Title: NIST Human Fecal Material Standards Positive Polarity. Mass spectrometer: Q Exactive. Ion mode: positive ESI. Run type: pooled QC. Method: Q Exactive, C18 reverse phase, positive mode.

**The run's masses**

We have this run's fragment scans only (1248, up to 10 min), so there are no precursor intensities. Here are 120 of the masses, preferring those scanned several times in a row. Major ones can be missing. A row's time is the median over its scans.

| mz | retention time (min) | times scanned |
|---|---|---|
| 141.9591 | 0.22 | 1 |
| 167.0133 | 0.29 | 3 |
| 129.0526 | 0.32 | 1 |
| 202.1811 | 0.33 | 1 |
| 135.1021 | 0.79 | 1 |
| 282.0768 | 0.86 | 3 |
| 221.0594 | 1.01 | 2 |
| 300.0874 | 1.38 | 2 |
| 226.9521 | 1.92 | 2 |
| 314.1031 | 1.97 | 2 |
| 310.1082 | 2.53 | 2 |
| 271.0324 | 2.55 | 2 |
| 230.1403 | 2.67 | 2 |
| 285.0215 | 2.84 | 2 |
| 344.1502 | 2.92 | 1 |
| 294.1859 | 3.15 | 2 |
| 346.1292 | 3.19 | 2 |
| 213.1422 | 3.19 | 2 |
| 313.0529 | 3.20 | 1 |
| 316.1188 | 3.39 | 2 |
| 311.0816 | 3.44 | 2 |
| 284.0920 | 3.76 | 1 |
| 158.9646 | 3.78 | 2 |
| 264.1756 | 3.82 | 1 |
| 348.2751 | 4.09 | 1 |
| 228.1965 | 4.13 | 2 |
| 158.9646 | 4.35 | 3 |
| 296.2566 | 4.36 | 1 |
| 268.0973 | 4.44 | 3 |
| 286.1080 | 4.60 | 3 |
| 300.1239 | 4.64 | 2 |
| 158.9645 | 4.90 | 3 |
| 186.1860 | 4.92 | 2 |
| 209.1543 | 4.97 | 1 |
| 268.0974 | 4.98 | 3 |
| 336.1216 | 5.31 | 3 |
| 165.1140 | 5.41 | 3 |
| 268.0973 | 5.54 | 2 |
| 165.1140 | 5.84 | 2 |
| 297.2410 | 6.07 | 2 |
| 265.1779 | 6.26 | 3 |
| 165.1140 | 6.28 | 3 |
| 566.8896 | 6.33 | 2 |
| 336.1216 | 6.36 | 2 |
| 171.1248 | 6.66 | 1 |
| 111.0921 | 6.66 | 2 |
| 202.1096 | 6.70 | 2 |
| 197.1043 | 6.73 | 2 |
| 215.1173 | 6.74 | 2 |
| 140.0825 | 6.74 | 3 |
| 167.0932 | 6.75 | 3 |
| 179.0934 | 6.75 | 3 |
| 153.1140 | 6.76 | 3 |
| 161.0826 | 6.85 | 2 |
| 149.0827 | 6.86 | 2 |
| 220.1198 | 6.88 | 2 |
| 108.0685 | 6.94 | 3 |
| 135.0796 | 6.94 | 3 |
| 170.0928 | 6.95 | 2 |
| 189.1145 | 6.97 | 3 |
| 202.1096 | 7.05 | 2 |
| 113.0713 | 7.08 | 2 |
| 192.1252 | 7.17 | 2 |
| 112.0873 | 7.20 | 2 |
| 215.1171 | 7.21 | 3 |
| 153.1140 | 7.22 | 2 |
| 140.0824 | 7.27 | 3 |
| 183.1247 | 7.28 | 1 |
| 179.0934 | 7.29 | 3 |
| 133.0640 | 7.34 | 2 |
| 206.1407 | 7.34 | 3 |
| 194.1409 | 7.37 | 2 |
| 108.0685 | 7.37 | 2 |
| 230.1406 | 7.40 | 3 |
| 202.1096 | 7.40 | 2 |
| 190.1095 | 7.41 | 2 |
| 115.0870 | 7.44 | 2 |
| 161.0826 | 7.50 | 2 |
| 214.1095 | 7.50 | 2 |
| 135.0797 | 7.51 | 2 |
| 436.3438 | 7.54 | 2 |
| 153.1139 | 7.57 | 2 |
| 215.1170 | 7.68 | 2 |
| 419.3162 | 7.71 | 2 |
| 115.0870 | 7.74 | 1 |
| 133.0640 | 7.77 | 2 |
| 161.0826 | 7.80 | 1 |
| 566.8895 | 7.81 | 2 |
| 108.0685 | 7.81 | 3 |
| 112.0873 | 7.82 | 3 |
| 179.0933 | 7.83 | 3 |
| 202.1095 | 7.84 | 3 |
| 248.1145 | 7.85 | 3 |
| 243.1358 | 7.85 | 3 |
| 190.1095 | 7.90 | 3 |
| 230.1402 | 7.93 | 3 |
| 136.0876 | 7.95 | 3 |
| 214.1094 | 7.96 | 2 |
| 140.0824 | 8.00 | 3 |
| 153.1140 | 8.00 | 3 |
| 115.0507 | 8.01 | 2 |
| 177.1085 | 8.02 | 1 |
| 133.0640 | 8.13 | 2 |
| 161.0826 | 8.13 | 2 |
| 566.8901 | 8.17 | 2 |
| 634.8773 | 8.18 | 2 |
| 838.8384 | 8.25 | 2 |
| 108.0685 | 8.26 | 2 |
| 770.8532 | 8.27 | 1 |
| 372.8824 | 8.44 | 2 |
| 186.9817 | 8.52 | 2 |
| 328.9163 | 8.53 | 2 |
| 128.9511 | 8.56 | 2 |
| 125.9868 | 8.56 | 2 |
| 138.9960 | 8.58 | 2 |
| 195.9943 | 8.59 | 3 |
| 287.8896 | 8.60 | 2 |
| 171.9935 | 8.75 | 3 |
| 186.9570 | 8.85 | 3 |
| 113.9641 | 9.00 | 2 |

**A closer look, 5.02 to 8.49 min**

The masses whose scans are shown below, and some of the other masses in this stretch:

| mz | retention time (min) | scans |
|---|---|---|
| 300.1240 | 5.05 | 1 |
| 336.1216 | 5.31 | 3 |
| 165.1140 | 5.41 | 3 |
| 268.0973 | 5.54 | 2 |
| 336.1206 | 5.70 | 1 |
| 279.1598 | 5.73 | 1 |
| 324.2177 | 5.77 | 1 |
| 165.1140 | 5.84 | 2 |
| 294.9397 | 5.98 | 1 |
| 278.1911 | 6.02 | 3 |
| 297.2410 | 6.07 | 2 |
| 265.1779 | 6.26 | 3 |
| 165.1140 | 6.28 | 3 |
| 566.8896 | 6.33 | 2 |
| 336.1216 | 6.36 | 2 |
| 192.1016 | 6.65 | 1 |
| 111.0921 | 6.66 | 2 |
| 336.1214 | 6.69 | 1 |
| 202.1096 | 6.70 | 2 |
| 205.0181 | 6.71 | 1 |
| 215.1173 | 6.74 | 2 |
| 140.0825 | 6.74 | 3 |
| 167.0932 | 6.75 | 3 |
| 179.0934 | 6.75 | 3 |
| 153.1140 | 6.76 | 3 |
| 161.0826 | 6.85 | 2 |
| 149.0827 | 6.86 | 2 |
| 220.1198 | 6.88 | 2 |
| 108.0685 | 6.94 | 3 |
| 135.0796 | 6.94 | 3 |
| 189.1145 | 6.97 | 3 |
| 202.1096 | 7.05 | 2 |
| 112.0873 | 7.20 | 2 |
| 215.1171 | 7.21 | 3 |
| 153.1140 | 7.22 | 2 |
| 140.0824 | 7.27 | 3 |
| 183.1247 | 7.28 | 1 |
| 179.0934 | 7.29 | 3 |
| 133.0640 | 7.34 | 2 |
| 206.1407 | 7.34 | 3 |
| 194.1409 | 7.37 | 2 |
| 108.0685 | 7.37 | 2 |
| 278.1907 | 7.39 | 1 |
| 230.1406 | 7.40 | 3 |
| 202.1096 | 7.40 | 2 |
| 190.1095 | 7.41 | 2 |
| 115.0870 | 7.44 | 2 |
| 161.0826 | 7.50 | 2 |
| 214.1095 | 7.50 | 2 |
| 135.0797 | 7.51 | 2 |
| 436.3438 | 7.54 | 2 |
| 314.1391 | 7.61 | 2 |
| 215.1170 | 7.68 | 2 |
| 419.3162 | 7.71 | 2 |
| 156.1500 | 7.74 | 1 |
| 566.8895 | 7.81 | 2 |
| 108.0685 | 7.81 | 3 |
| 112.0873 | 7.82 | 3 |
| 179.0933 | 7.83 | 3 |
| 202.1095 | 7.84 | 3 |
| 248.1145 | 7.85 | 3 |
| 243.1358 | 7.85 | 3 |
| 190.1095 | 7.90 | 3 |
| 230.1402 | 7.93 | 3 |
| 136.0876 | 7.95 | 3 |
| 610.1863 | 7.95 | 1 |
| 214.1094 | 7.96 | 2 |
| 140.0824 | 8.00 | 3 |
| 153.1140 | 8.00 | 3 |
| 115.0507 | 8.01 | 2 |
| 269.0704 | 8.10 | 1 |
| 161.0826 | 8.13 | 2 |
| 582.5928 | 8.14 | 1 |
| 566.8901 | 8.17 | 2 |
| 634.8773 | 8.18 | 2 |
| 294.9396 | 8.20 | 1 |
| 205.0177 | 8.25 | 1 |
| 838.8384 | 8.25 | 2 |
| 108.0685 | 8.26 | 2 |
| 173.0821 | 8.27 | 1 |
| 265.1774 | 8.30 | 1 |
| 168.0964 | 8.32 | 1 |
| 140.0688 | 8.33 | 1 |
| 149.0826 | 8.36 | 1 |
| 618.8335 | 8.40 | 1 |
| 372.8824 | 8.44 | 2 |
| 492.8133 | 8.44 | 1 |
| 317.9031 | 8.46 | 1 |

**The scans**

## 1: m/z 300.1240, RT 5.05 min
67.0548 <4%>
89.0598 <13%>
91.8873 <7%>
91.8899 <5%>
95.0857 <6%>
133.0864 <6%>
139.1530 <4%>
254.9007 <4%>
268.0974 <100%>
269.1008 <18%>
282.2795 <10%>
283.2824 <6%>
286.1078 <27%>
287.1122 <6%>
Ion C17H18NO4+, likely [M+H]+ of C17H17NO4; structure open. A better scan would help confirm this.
Ranked candidates for C17H17NO4 [M+H]+: 15% COC(=O)c1cc2cc3c4c(c2oc1=O)CCCN4CCC3 (in silico); 7% COC(=O)c1cc2c([nH]c1=O)-c1cc(C)ccc1OCC2C; 78% other
Peaks: 286.1078 = C16H16NO4+ loss of CH2; 268.0974 = C16H14NO3+ loss of CH4O; 95.0857 = C7H11+; 67.0548 = C5H7+

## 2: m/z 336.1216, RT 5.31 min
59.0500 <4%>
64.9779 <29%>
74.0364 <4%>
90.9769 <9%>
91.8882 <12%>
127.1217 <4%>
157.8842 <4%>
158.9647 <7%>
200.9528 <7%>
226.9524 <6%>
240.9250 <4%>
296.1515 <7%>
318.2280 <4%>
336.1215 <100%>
Composition C18H19NNaO4+; not identified further. This ion alone may not settle the call.

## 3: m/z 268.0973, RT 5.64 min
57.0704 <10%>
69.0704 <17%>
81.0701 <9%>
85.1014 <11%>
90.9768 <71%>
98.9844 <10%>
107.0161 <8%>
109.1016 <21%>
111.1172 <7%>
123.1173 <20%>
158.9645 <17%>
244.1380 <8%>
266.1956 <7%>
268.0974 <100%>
Tentative composition C16H14NO3+. A better scan would help confirm this.

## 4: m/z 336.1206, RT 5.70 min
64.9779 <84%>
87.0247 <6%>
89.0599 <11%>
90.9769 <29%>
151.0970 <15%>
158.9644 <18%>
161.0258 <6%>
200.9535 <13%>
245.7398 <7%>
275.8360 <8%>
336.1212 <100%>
Tentative composition C18H19NNaO4+. This ion alone may not settle the call.

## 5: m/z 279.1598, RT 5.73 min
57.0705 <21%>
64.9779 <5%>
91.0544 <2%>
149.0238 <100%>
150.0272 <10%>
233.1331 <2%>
Tentatively Dibutyl phthalate, CCCCOC(=O)c1ccccc1C(=O)OCCCC or a related isomer (C16H22O4, [M+H]+). Likely class: Benzene and substituted derivatives.
Peaks: 149.0238 = C8H5O3+; 57.0705 = C4H9+

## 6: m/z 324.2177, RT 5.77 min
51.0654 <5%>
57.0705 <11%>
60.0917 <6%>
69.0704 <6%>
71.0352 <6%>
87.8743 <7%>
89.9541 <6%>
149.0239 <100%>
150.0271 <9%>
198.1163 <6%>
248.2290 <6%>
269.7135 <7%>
Ion C18H30NO4+, likely [M+NH4]+ of C18H26O4; structure open. Likely class: Benzene and substituted derivatives. A better scan would help confirm this.
Ranked candidates for C18H26O4 [M+NH4]+: 8% CC(C)CCCOC(=O)c1ccccc1C(=O)OCC(C)C; 5% 1-O-hexyl 2-O-(2-methylpropyl) benzene-1,2-dicarboxylate, CCCCCCOC(=O)c1ccccc1C(=O)OCC(C)C; 87% other
Peaks: 149.0239 = C8H5O3+; 69.0704 = C5H9+; 57.0705 = C4H9+

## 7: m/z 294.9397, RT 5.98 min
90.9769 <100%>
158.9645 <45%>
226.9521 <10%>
Reads as salt cluster ion.

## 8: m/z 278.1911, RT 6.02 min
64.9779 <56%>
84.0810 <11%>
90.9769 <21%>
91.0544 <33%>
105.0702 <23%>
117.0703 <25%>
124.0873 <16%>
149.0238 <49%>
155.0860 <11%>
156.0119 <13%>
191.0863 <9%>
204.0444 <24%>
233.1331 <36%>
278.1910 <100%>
Composition C20H24N+; not identified further.

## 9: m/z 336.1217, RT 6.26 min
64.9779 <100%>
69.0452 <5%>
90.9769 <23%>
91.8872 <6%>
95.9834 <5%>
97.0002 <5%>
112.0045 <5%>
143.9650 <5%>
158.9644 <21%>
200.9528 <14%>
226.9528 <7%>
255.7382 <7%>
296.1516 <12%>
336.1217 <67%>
Composition C18H19NNaO4+; not identified further. This ion alone may not settle the call. Some main peaks are unassigned, so the spectrum may be mixed.

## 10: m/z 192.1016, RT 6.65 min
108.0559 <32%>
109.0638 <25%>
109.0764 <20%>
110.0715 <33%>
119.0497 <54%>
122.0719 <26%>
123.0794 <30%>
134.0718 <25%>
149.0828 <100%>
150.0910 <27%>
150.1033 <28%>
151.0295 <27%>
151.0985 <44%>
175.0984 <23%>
Losses from the precursor: C2H2O to 150.0910. Low-mass fragments fit 151.0985 C7H11N4+, 150.1033 C8H12N3+, 149.0828 C7H9N4+, 134.0718 C7H8N3+, 122.0719 C6H8N3+. No formula scored well. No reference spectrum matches.

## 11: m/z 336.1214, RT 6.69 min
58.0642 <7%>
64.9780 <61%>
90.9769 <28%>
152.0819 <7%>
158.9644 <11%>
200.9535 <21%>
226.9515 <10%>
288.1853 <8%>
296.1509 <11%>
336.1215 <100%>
Composition C18H19NNaO4+; not identified further. This ion alone may not settle the call.

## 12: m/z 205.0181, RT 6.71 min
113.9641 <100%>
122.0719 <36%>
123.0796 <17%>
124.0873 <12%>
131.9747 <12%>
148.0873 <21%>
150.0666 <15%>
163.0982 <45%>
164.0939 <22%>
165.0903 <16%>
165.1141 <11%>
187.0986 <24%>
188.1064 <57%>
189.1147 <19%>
No formula scored well. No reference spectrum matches.

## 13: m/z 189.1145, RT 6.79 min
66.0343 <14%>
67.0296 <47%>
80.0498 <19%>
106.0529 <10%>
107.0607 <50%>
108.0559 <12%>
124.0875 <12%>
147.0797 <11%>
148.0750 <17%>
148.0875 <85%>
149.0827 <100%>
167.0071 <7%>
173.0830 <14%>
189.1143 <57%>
Tentative composition C10H13N4+.
Peaks: 189.1143 = C10H13N4+ (precursor); 173.0830 = C9H9N4+ loss of CH4; 149.0827 = C7H9N4+ loss of C3H4; 148.0875 = C8H10N3+ loss of C2H3N; 148.0750 = C7H8N4+•; 147.0797 = C8H9N3+•; 124.0875 = C6H10N3+ loss of C4H3N; 108.0559 = C5H6N3+ loss of C5H7N; 107.0607 = C6H7N2+ loss of C4H6N2; 80.0498 = C5H6N+; 67.0296 = C3H3N2+; 66.0343 = C4H4N+

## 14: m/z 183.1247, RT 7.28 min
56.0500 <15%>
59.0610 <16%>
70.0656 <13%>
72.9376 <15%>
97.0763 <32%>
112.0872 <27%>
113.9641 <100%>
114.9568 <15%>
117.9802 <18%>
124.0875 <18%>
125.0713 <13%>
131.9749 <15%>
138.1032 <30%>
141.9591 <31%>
Tentative composition C8H15N4O+. This ion alone may not settle the call. Some main peaks are unassigned, so the spectrum may be mixed.

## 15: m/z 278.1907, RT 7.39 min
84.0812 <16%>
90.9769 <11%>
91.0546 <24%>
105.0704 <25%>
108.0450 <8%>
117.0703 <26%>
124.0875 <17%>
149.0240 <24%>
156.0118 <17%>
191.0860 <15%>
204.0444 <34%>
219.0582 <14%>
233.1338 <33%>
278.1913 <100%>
Composition C20H24N+; not identified further.

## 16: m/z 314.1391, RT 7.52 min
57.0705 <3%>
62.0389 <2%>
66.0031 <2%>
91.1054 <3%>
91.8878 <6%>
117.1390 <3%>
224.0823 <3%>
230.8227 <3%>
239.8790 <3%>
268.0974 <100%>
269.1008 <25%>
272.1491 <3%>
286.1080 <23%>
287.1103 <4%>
Losses from the precursor: C2H4 to 286.1080, C2H6O to 268.0974. Tentative formulas, best first: C18H20NO4+, score 0.84. The first would be C18H19NO4 as [M+H]+. Assuming C18H20NO4+: peaks explained: 286.1080 C16H16NO4+, 268.0974 C16H14NO3+. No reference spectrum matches.

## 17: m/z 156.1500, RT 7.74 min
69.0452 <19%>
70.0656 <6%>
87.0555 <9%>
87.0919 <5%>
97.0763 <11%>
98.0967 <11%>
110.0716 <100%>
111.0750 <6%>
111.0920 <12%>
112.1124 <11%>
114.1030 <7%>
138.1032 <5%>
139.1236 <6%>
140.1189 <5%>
Ion C8H18N3+, likely [M+H]+ of C8H17N3; structure open. Some main peaks are unassigned, so the spectrum may be mixed.

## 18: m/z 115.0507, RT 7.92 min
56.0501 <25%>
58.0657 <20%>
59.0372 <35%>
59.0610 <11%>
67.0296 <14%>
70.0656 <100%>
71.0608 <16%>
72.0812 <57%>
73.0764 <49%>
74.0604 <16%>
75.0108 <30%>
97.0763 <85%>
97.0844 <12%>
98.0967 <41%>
Tentative composition C4H7N2O2+. The call may need more than this one scan. Some main peaks are unassigned, so the spectrum may be mixed.

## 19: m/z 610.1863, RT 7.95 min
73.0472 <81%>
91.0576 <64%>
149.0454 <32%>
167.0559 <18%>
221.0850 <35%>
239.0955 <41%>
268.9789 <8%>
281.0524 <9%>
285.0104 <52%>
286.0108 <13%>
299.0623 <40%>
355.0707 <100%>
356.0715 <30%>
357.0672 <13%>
Reads as siloxane background ion.

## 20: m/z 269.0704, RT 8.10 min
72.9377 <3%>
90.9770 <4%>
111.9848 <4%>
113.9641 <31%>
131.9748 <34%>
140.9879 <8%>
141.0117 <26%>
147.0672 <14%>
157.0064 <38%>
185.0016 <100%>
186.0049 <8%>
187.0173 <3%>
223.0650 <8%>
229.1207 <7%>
Likely iron adduct ion: FeC9H17N4O2+.

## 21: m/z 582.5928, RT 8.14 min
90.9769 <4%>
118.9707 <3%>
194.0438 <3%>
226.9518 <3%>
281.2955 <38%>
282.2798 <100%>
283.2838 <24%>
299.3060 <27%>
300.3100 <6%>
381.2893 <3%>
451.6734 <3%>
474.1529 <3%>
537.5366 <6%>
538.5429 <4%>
[M+NH4]+ of C36H72N2O2; probably N-[2-(hexadecanoylamino)ethyl]octadecanamide, CCCCCCCCCCCCCCCCCC(=O)NCCNC(=O)CCCCCCCCCCCCCCC or a near isomer.
Peaks: 537.5366 = C34H69N2O2+ loss of C2H7N; 299.3060 = C18H39N2O+; 282.2798 = C18H36NO+; 281.2955 = C18H37N2+

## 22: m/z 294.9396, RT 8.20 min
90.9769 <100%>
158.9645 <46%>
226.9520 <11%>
Reads as salt cluster ion.

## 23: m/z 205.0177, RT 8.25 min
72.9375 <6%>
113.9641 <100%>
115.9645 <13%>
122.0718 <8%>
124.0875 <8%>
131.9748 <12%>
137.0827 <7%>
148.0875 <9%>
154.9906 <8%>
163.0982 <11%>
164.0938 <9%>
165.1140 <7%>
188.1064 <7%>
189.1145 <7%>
Likely iron adduct ion: FeC7H9N4+.

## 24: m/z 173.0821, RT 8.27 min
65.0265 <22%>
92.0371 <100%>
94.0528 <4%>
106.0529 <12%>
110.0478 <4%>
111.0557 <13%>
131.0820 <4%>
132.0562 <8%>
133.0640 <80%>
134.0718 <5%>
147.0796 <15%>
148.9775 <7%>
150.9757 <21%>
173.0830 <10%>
Low-mass fragments fit 134.0718 C7H8N3+, 132.0562 C7H6N3+. No formula scored well. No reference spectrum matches.

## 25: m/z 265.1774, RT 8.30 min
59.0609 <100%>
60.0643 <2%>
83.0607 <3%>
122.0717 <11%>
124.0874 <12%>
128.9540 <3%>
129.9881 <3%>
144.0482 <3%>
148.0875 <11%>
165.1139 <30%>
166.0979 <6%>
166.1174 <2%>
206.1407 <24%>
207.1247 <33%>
Low-mass fragments fit 166.0979 C8H12N3O+, 165.1139 C8H13N4+, 148.0875 C8H10N3+, 124.0874 C6H10N3+, 122.0717 C6H8N3+, 59.0609 C2H7N2+. No formula scored well. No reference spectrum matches.

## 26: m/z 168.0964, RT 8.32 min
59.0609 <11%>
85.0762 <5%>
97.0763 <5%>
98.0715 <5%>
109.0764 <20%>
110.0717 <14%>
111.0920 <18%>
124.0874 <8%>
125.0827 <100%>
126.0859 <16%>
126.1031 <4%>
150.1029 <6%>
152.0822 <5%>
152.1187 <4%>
Ion C7H11N4O+, likely [M+H]+ of C7H10N4O; structure open. Likely class: Organonitrogen compounds. The selected precursor is its M+1 isotope peak.

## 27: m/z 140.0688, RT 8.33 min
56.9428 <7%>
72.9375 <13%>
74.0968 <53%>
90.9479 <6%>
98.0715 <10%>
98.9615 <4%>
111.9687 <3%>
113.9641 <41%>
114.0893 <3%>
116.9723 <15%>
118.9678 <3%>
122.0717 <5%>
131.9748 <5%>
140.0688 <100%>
Reads as inorganic or metal-containing ion. A better scan would help confirm this.

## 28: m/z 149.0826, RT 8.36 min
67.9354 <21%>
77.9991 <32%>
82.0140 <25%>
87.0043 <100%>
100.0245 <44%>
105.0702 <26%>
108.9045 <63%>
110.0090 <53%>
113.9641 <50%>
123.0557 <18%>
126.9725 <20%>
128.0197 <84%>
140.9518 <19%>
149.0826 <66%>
Composition C7H9N4+; not identified further. A better scan would help confirm this. Some main peaks are unassigned, so the spectrum may be mixed.

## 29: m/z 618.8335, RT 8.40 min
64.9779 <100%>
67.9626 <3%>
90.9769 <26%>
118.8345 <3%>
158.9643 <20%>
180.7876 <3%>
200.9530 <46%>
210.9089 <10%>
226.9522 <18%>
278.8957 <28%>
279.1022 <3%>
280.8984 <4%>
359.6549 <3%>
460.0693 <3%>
Reads as inorganic or metal-containing ion.

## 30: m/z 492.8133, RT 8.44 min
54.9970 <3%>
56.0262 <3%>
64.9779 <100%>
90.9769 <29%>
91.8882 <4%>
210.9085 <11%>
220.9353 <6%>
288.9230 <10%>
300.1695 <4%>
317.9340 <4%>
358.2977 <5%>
Reads as inorganic or metal-containing ion.

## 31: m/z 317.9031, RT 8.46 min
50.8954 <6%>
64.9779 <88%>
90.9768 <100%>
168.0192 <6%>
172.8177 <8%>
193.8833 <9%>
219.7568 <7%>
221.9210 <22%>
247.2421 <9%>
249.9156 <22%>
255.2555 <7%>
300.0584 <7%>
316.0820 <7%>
Reads as inorganic or metal-containing ion.

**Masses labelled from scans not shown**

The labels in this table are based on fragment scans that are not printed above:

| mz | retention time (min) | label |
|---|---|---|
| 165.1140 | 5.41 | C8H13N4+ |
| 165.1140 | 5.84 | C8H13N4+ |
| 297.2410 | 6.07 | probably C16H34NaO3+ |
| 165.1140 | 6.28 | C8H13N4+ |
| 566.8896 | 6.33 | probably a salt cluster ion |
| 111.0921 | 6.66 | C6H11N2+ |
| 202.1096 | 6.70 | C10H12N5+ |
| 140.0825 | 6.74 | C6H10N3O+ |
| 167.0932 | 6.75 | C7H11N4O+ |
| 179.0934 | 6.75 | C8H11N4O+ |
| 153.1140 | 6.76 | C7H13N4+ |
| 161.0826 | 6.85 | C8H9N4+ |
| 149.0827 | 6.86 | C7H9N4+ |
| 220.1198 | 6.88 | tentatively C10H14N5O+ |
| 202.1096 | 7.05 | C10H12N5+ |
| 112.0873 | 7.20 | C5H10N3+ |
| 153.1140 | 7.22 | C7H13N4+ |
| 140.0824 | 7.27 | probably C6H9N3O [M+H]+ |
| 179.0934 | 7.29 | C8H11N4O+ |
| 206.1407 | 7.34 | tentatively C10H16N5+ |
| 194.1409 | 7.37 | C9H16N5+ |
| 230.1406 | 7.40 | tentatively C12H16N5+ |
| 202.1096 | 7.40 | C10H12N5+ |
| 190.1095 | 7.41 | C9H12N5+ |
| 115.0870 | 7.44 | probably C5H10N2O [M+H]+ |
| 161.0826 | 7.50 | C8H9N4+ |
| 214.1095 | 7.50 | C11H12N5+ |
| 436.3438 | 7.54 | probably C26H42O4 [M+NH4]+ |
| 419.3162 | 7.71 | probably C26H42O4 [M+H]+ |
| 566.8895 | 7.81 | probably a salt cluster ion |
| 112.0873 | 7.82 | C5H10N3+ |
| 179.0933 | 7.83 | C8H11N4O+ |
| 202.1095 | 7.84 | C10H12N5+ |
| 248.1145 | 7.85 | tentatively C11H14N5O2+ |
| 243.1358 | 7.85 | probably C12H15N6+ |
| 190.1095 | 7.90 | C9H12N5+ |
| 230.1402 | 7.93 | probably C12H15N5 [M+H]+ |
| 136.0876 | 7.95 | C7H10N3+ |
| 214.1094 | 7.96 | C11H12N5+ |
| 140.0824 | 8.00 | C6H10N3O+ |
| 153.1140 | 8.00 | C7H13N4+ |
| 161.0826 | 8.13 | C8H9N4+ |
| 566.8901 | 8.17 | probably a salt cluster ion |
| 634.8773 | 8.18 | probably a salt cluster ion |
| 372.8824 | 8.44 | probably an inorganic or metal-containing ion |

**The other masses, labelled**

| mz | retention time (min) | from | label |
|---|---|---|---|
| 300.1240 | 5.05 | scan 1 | probably C17H17NO4 [M+H]+ |
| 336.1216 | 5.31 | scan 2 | probably C18H19NNaO4+ |
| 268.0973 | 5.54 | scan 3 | tentatively C16H14NO3+ |
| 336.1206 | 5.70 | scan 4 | tentatively C18H19NNaO4+ |
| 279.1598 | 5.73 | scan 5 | tentatively Dibutyl phthalate or an isomer, C16H22O4 [M+H]+, usually a lab contaminant |
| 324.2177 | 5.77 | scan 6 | probably C18H26O4 [M+NH4]+ |
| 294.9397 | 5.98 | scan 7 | probably a salt cluster ion |
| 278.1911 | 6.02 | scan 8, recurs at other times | probably C20H24N+ (perhaps background, or a peak's tail) |
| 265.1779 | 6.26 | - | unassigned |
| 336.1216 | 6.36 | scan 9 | probably C18H19NNaO4+ (the spectrum may be mixed) |
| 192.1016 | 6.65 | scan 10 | unassigned |
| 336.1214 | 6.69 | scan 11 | probably C18H19NNaO4+ |
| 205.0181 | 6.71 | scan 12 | unassigned |
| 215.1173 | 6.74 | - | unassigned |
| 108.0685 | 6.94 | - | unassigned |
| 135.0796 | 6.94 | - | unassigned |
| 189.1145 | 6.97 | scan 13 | tentatively C10H13N4+ |
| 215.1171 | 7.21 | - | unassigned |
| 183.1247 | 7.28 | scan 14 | tentatively C8H15N4O+ (the spectrum may be mixed) |
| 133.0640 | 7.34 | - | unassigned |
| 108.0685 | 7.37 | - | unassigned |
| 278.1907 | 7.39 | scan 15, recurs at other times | probably C20H24N+ (perhaps background, or a peak's tail) |
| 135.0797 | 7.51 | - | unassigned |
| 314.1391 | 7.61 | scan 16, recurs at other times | unassigned (perhaps background, or a peak's tail) |
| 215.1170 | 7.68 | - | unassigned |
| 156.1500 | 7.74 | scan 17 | probably C8H17N3 [M+H]+ (the spectrum may be mixed) |
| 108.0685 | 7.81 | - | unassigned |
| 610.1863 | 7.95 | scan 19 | probably a siloxane background ion |
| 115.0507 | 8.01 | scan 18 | tentatively C4H7N2O2+ (the spectrum may be mixed) |
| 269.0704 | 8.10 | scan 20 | probably an iron adduct ion |
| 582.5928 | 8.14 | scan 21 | likely N-[2-(hexadecanoylamino)ethyl]octadecanamide or an isomer, C36H72N2O2 [M+NH4]+, usually a lab contaminant |
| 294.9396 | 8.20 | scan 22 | probably a salt cluster ion |
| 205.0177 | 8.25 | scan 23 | probably an iron adduct ion |
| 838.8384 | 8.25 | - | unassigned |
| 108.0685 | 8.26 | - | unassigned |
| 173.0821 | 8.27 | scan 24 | unassigned |
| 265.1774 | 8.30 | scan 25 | unassigned |
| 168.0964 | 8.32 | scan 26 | perhaps an isotope peak of C7H11N4O+ |
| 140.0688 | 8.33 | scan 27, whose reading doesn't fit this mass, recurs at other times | unassigned (perhaps background, or a peak's tail) |
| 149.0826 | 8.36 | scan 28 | probably C7H9N4+ (the spectrum may be mixed) |
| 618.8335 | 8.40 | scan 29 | probably an inorganic or metal-containing ion |
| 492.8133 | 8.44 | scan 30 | probably an inorganic or metal-containing ion |
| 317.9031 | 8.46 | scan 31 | probably an inorganic or metal-containing ion |